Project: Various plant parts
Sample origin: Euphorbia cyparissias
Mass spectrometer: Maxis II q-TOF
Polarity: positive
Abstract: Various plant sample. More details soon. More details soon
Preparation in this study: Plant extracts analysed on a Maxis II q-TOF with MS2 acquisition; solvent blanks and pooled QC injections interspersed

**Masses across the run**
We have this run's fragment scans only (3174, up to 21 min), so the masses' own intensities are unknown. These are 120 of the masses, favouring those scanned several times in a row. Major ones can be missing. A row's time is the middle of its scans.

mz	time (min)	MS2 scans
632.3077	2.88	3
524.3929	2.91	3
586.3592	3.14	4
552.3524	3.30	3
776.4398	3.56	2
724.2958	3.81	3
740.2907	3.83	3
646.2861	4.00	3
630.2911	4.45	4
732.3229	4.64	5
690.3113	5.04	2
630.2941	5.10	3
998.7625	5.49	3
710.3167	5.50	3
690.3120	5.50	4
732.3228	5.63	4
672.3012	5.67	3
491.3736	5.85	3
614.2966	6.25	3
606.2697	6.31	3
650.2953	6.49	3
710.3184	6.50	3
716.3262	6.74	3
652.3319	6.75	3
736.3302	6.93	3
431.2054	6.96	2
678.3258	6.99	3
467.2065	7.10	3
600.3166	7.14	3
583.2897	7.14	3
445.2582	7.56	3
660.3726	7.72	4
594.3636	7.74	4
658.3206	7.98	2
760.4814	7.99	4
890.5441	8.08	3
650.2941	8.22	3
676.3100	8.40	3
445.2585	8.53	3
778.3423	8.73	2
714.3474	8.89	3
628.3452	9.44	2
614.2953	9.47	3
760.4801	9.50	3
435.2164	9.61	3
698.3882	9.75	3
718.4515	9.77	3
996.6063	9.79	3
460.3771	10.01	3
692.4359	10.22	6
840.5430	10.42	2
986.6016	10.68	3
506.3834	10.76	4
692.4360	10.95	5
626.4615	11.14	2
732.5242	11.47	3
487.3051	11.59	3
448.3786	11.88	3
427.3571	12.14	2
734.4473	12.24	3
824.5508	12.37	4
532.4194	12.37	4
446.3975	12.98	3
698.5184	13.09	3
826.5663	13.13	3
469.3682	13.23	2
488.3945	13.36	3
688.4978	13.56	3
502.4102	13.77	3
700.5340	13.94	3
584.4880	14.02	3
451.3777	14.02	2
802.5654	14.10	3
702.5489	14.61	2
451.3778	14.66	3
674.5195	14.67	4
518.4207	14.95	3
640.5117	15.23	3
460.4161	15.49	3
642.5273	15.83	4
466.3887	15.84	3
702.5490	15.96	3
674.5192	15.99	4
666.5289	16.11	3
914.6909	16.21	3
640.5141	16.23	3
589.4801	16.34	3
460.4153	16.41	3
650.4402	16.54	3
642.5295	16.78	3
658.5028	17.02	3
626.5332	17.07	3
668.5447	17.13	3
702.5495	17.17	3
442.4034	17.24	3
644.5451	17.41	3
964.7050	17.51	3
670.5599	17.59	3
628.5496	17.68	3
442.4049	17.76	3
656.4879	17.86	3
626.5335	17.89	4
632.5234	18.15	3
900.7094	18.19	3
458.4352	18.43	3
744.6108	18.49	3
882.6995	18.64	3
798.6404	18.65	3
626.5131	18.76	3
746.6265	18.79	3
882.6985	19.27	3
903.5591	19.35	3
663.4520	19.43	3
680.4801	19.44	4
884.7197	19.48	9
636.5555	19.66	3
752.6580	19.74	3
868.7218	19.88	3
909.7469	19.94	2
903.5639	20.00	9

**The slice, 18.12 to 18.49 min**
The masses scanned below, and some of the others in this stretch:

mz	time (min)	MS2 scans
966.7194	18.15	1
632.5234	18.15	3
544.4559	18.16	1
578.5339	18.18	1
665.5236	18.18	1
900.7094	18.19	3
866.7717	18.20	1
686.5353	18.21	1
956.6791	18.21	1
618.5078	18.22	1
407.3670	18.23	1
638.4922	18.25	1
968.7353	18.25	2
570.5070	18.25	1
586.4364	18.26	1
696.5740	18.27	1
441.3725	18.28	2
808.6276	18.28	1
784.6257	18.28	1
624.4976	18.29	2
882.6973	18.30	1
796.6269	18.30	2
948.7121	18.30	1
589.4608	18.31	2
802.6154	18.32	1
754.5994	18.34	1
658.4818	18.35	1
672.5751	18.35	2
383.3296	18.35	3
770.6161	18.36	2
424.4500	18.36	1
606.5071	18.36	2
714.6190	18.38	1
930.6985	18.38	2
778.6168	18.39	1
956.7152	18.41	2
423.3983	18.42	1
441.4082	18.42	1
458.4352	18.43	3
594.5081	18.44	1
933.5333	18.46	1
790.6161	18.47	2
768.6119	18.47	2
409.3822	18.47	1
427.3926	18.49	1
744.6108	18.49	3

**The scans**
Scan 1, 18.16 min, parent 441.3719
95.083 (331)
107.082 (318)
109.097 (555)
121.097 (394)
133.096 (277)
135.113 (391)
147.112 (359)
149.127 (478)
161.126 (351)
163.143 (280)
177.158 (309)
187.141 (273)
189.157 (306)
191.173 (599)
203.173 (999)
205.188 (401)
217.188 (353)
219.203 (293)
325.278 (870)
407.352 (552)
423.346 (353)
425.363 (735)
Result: Ion formula C30H49O2+; adduct and structure open. Some main peaks are unassigned, so the spectrum may be mixed.

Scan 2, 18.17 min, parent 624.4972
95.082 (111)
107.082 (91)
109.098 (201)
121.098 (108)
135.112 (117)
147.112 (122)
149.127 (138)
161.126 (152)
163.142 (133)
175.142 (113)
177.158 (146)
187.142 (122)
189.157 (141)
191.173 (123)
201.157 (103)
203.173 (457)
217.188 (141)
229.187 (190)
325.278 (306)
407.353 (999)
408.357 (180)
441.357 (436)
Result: Ion formula probably C40H66NO4+. This scan alone may not settle the call. Some main peaks are unassigned, so the spectrum may be mixed.

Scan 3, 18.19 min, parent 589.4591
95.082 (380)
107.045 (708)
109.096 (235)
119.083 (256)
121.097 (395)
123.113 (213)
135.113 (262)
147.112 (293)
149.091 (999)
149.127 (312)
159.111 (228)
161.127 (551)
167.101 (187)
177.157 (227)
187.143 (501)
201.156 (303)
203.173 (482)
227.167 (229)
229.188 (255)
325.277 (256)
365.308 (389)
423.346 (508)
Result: Ion formula probably C35H61N2O5+. (p = 0.53).
Fragment ions:
107.045 C2H7N2O3+
119.083 C4H11N2O2+
135.113 C5H15N2O2+
147.112 C6H15N2O2+
149.091 C5H13N2O3+
149.127 C6H17N2O2+
159.111 C7H15N2O2+
161.127 C7H17N2O2+
167.101 C5H15N2O4+
187.143 C9H19N2O2+
203.173 C10H23N2O2+
423.346 C26H47O4+

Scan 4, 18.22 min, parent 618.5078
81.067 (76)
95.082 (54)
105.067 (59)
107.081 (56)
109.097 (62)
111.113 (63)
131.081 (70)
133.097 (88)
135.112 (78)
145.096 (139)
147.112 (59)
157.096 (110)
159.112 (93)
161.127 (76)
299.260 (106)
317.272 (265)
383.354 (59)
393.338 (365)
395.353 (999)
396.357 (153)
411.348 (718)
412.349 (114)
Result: Ion formula probably C38H68NO5+. This scan alone may not settle the call. (p = 0.71).
Fragment ions:
393.338 C25H45O3+
395.353 C25H47O3+
411.348 C25H47O4+

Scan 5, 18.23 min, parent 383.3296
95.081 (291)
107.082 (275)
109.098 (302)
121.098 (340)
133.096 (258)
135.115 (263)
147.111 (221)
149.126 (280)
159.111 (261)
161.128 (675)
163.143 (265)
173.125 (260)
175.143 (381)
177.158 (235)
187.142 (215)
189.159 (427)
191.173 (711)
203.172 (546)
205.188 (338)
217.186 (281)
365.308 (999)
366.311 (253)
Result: Ion formula probably C27H43O+. Some main peaks are unassigned, so the spectrum may be mixed.

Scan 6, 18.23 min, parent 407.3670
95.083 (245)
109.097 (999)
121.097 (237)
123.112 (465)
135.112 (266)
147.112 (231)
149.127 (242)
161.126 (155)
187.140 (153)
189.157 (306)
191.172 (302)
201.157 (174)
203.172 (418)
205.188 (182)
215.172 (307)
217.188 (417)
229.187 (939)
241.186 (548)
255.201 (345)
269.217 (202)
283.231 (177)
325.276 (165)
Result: Ion formula probably C30H47+. This scan alone may not settle the call. Some main peaks are unassigned, so the spectrum may be mixed.

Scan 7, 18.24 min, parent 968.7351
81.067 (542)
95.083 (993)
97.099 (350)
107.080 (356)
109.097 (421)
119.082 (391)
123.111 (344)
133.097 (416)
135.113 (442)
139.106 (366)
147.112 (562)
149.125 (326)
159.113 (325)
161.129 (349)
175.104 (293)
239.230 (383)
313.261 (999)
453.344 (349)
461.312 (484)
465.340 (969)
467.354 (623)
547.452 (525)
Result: Ion formula probably C55H102NO12+. This scan alone may not settle the call. Some main peaks are unassigned, so the spectrum may be mixed.

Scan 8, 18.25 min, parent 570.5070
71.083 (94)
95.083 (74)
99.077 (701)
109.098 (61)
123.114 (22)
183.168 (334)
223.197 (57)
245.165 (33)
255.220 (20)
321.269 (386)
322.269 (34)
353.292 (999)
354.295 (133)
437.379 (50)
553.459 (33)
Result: Ion formula probably C34H68NO5+. Some main peaks are unassigned, so the spectrum may be mixed.

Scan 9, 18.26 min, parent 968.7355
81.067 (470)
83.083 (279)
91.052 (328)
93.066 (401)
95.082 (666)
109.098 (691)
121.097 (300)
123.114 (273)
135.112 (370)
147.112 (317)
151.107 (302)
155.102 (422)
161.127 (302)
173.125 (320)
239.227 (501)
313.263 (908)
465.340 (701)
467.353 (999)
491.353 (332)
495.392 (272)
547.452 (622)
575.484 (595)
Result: Ion formula probably C55H102NO12+. This scan alone may not settle the call. Some main peaks are unassigned, so the spectrum may be mixed.

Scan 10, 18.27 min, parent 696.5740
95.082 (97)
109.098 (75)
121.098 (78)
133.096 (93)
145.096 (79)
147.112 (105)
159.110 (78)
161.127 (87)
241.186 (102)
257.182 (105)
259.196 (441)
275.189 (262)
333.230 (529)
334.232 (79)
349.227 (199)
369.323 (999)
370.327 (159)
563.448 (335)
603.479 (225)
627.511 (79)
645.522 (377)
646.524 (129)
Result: Ion formula C41H78NO7+; adduct and structure open. This scan alone may not settle the call. (p = 0.93).
Fragment ions:
627.511 C37H71O7+

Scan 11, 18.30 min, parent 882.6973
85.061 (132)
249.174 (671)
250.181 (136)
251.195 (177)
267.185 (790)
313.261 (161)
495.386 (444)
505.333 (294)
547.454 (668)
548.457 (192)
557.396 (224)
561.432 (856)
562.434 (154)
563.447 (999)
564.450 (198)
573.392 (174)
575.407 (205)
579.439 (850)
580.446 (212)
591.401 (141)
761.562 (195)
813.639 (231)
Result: Unassigned.

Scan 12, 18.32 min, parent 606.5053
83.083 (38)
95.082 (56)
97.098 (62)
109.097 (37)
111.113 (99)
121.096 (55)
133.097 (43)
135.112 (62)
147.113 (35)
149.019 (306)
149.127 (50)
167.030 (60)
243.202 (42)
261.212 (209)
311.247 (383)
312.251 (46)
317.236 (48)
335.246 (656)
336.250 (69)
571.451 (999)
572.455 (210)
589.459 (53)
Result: Ion formula probably C37H68NO5+. Some main peaks are unassigned, so the spectrum may be mixed.

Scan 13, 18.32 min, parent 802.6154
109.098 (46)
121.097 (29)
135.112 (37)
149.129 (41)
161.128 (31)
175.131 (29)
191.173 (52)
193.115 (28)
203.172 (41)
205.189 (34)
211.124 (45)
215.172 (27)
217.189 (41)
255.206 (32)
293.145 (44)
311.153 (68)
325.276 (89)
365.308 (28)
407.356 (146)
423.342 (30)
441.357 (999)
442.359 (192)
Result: Ion formula probably C48H84NO8+. This scan alone may not settle the call. (p = 0.71).
Fragment ions:
441.357 C26H49O5+

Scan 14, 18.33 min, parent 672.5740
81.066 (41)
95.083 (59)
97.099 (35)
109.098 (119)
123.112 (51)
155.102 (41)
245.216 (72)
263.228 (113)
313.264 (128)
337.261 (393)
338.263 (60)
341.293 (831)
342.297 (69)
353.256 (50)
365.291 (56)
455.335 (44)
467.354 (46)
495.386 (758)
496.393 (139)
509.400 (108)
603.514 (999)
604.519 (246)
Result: Ion formula C39H78NO7+; adduct and structure open. This scan alone may not settle the call. (p = 0.94).
Fragment ions:
365.291 C19H41O6+
603.514 C35H71O7+

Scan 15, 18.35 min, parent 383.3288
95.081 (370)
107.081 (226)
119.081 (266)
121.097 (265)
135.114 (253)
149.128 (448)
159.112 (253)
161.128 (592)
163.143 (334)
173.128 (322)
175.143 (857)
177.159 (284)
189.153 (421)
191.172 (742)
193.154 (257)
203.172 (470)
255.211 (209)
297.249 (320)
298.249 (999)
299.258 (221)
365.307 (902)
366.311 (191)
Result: Ion formula probably C27H43O+. This scan alone may not settle the call. Some main peaks are unassigned, so the spectrum may be mixed.

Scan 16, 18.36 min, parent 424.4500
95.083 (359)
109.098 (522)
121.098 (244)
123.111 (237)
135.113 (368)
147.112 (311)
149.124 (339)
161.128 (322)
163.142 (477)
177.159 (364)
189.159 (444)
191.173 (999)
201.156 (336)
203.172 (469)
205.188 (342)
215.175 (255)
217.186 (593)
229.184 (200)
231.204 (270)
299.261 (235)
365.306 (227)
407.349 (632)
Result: Small ions: 163.142 C7H19N2O2+.

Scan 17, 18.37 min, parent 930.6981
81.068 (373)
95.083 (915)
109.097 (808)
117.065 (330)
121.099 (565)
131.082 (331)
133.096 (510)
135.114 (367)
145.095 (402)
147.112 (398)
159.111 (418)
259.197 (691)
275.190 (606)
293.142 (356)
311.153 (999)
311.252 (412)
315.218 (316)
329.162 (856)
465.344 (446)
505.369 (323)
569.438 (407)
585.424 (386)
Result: Ion formula probably C55H97NO8P+.

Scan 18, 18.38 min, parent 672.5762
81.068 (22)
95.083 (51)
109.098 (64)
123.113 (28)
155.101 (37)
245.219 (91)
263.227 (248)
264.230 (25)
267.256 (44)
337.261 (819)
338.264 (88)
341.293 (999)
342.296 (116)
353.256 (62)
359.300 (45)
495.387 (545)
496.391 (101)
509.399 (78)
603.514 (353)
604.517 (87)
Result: Ion formula C39H78NO7+; adduct and structure open. This scan alone may not settle the call. (p = 0.96).
Fragment ions:
603.514 C35H71O7+

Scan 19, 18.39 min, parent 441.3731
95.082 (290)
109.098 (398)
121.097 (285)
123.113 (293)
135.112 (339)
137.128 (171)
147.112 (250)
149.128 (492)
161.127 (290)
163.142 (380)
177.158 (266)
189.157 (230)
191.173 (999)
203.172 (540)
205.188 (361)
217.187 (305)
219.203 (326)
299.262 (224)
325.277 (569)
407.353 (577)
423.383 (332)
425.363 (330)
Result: Ion formula C30H49O2+; adduct and structure open. Some main peaks are unassigned, so the spectrum may be mixed.

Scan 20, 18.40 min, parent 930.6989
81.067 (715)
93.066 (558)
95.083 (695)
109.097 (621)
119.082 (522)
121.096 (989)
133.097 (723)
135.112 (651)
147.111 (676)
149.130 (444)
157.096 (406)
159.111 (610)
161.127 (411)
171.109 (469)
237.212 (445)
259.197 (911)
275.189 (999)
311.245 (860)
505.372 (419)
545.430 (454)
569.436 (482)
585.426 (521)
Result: Small ions: 147.111 C6H15N2O2+.

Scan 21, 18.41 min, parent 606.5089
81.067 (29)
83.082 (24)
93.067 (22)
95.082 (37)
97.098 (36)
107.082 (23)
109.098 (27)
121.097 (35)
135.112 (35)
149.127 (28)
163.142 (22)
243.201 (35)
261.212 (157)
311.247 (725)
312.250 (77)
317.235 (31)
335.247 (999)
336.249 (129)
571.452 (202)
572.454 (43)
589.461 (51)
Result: Ion formula probably C37H68NO5+. (p = 0.76)

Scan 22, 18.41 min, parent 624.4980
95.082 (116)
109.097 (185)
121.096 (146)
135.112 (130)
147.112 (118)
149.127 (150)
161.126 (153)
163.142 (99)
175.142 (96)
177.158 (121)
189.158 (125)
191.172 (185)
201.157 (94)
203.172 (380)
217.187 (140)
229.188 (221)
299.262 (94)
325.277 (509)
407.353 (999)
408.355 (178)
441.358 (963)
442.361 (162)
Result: Ion formula probably C40H66NO4+. This scan alone may not settle the call. Some main peaks are unassigned, so the spectrum may be mixed.

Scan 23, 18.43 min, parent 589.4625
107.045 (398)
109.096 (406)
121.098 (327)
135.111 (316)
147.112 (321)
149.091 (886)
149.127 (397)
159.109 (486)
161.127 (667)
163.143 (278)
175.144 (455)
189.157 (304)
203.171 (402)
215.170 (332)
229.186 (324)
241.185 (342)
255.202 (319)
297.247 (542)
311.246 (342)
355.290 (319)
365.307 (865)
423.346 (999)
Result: Ion formula probably C35H61N2O5+. (p = 0.53).
Fragment ions:
107.045 C2H7N2O3+
135.111 C5H15N2O2+
147.112 C6H15N2O2+
149.091 C5H13N2O3+
149.127 C6H17N2O2+
161.127 C7H17N2O2+
163.143 C7H19N2O2+
175.144 C8H19N2O2+
189.157 C9H21N2O2+
311.246 C21H31N2+
365.307 C23H41O3+
423.346 C26H47O4+

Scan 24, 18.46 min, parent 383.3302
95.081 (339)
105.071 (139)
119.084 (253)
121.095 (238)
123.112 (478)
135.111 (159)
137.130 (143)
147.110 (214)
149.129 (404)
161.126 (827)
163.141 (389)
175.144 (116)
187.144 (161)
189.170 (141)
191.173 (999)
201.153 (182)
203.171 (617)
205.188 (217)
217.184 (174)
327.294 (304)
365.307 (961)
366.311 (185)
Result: Ion formula probably C27H43O+. This scan alone may not settle the call. Some main peaks are unassigned, so the spectrum may be mixed.

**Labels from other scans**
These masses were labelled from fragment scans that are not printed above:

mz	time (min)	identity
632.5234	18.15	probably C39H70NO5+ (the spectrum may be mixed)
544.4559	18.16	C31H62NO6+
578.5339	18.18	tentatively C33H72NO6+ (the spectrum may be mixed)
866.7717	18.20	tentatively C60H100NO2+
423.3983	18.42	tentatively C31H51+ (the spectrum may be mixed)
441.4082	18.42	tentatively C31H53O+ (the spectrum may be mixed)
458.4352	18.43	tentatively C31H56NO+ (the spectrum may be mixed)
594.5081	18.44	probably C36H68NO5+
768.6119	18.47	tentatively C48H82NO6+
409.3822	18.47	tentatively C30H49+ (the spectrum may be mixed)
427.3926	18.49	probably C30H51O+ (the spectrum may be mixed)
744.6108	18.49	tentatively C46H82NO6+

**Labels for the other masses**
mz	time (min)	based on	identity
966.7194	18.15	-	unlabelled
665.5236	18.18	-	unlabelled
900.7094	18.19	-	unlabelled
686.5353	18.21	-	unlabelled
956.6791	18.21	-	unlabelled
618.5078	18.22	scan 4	tentatively C38H68NO5+
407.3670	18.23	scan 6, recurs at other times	tentatively C30H47+ (the spectrum may be mixed) (perhaps background, or a peak's tail)
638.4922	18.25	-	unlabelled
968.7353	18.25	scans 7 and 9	tentatively C55H102NO12+ (the spectrum may be mixed)
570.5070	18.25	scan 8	tentatively C34H68NO5+ (the spectrum may be mixed)
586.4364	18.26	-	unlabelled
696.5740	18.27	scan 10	probably C41H78NO7+
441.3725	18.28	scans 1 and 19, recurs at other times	probably C30H49O2+ (the spectrum may be mixed) (perhaps background, or a peak's tail)
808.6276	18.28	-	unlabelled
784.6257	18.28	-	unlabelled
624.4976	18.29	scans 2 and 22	tentatively C40H66NO4+ (the spectrum may be mixed)
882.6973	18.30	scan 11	unlabelled
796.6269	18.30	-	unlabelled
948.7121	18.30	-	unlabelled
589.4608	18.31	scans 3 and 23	tentatively C35H61N2O5+
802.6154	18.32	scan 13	tentatively C48H84NO8+
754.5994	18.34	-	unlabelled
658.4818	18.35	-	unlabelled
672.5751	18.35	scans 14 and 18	probably C39H78NO7+
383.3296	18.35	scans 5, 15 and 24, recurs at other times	tentatively C27H43O+ (the spectrum may be mixed) (perhaps background, or a peak's tail)
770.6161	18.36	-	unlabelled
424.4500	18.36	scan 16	unlabelled
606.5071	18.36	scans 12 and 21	tentatively C37H68NO5+ (the spectrum may be mixed)
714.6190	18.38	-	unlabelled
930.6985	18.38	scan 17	tentatively C55H97NO8P+
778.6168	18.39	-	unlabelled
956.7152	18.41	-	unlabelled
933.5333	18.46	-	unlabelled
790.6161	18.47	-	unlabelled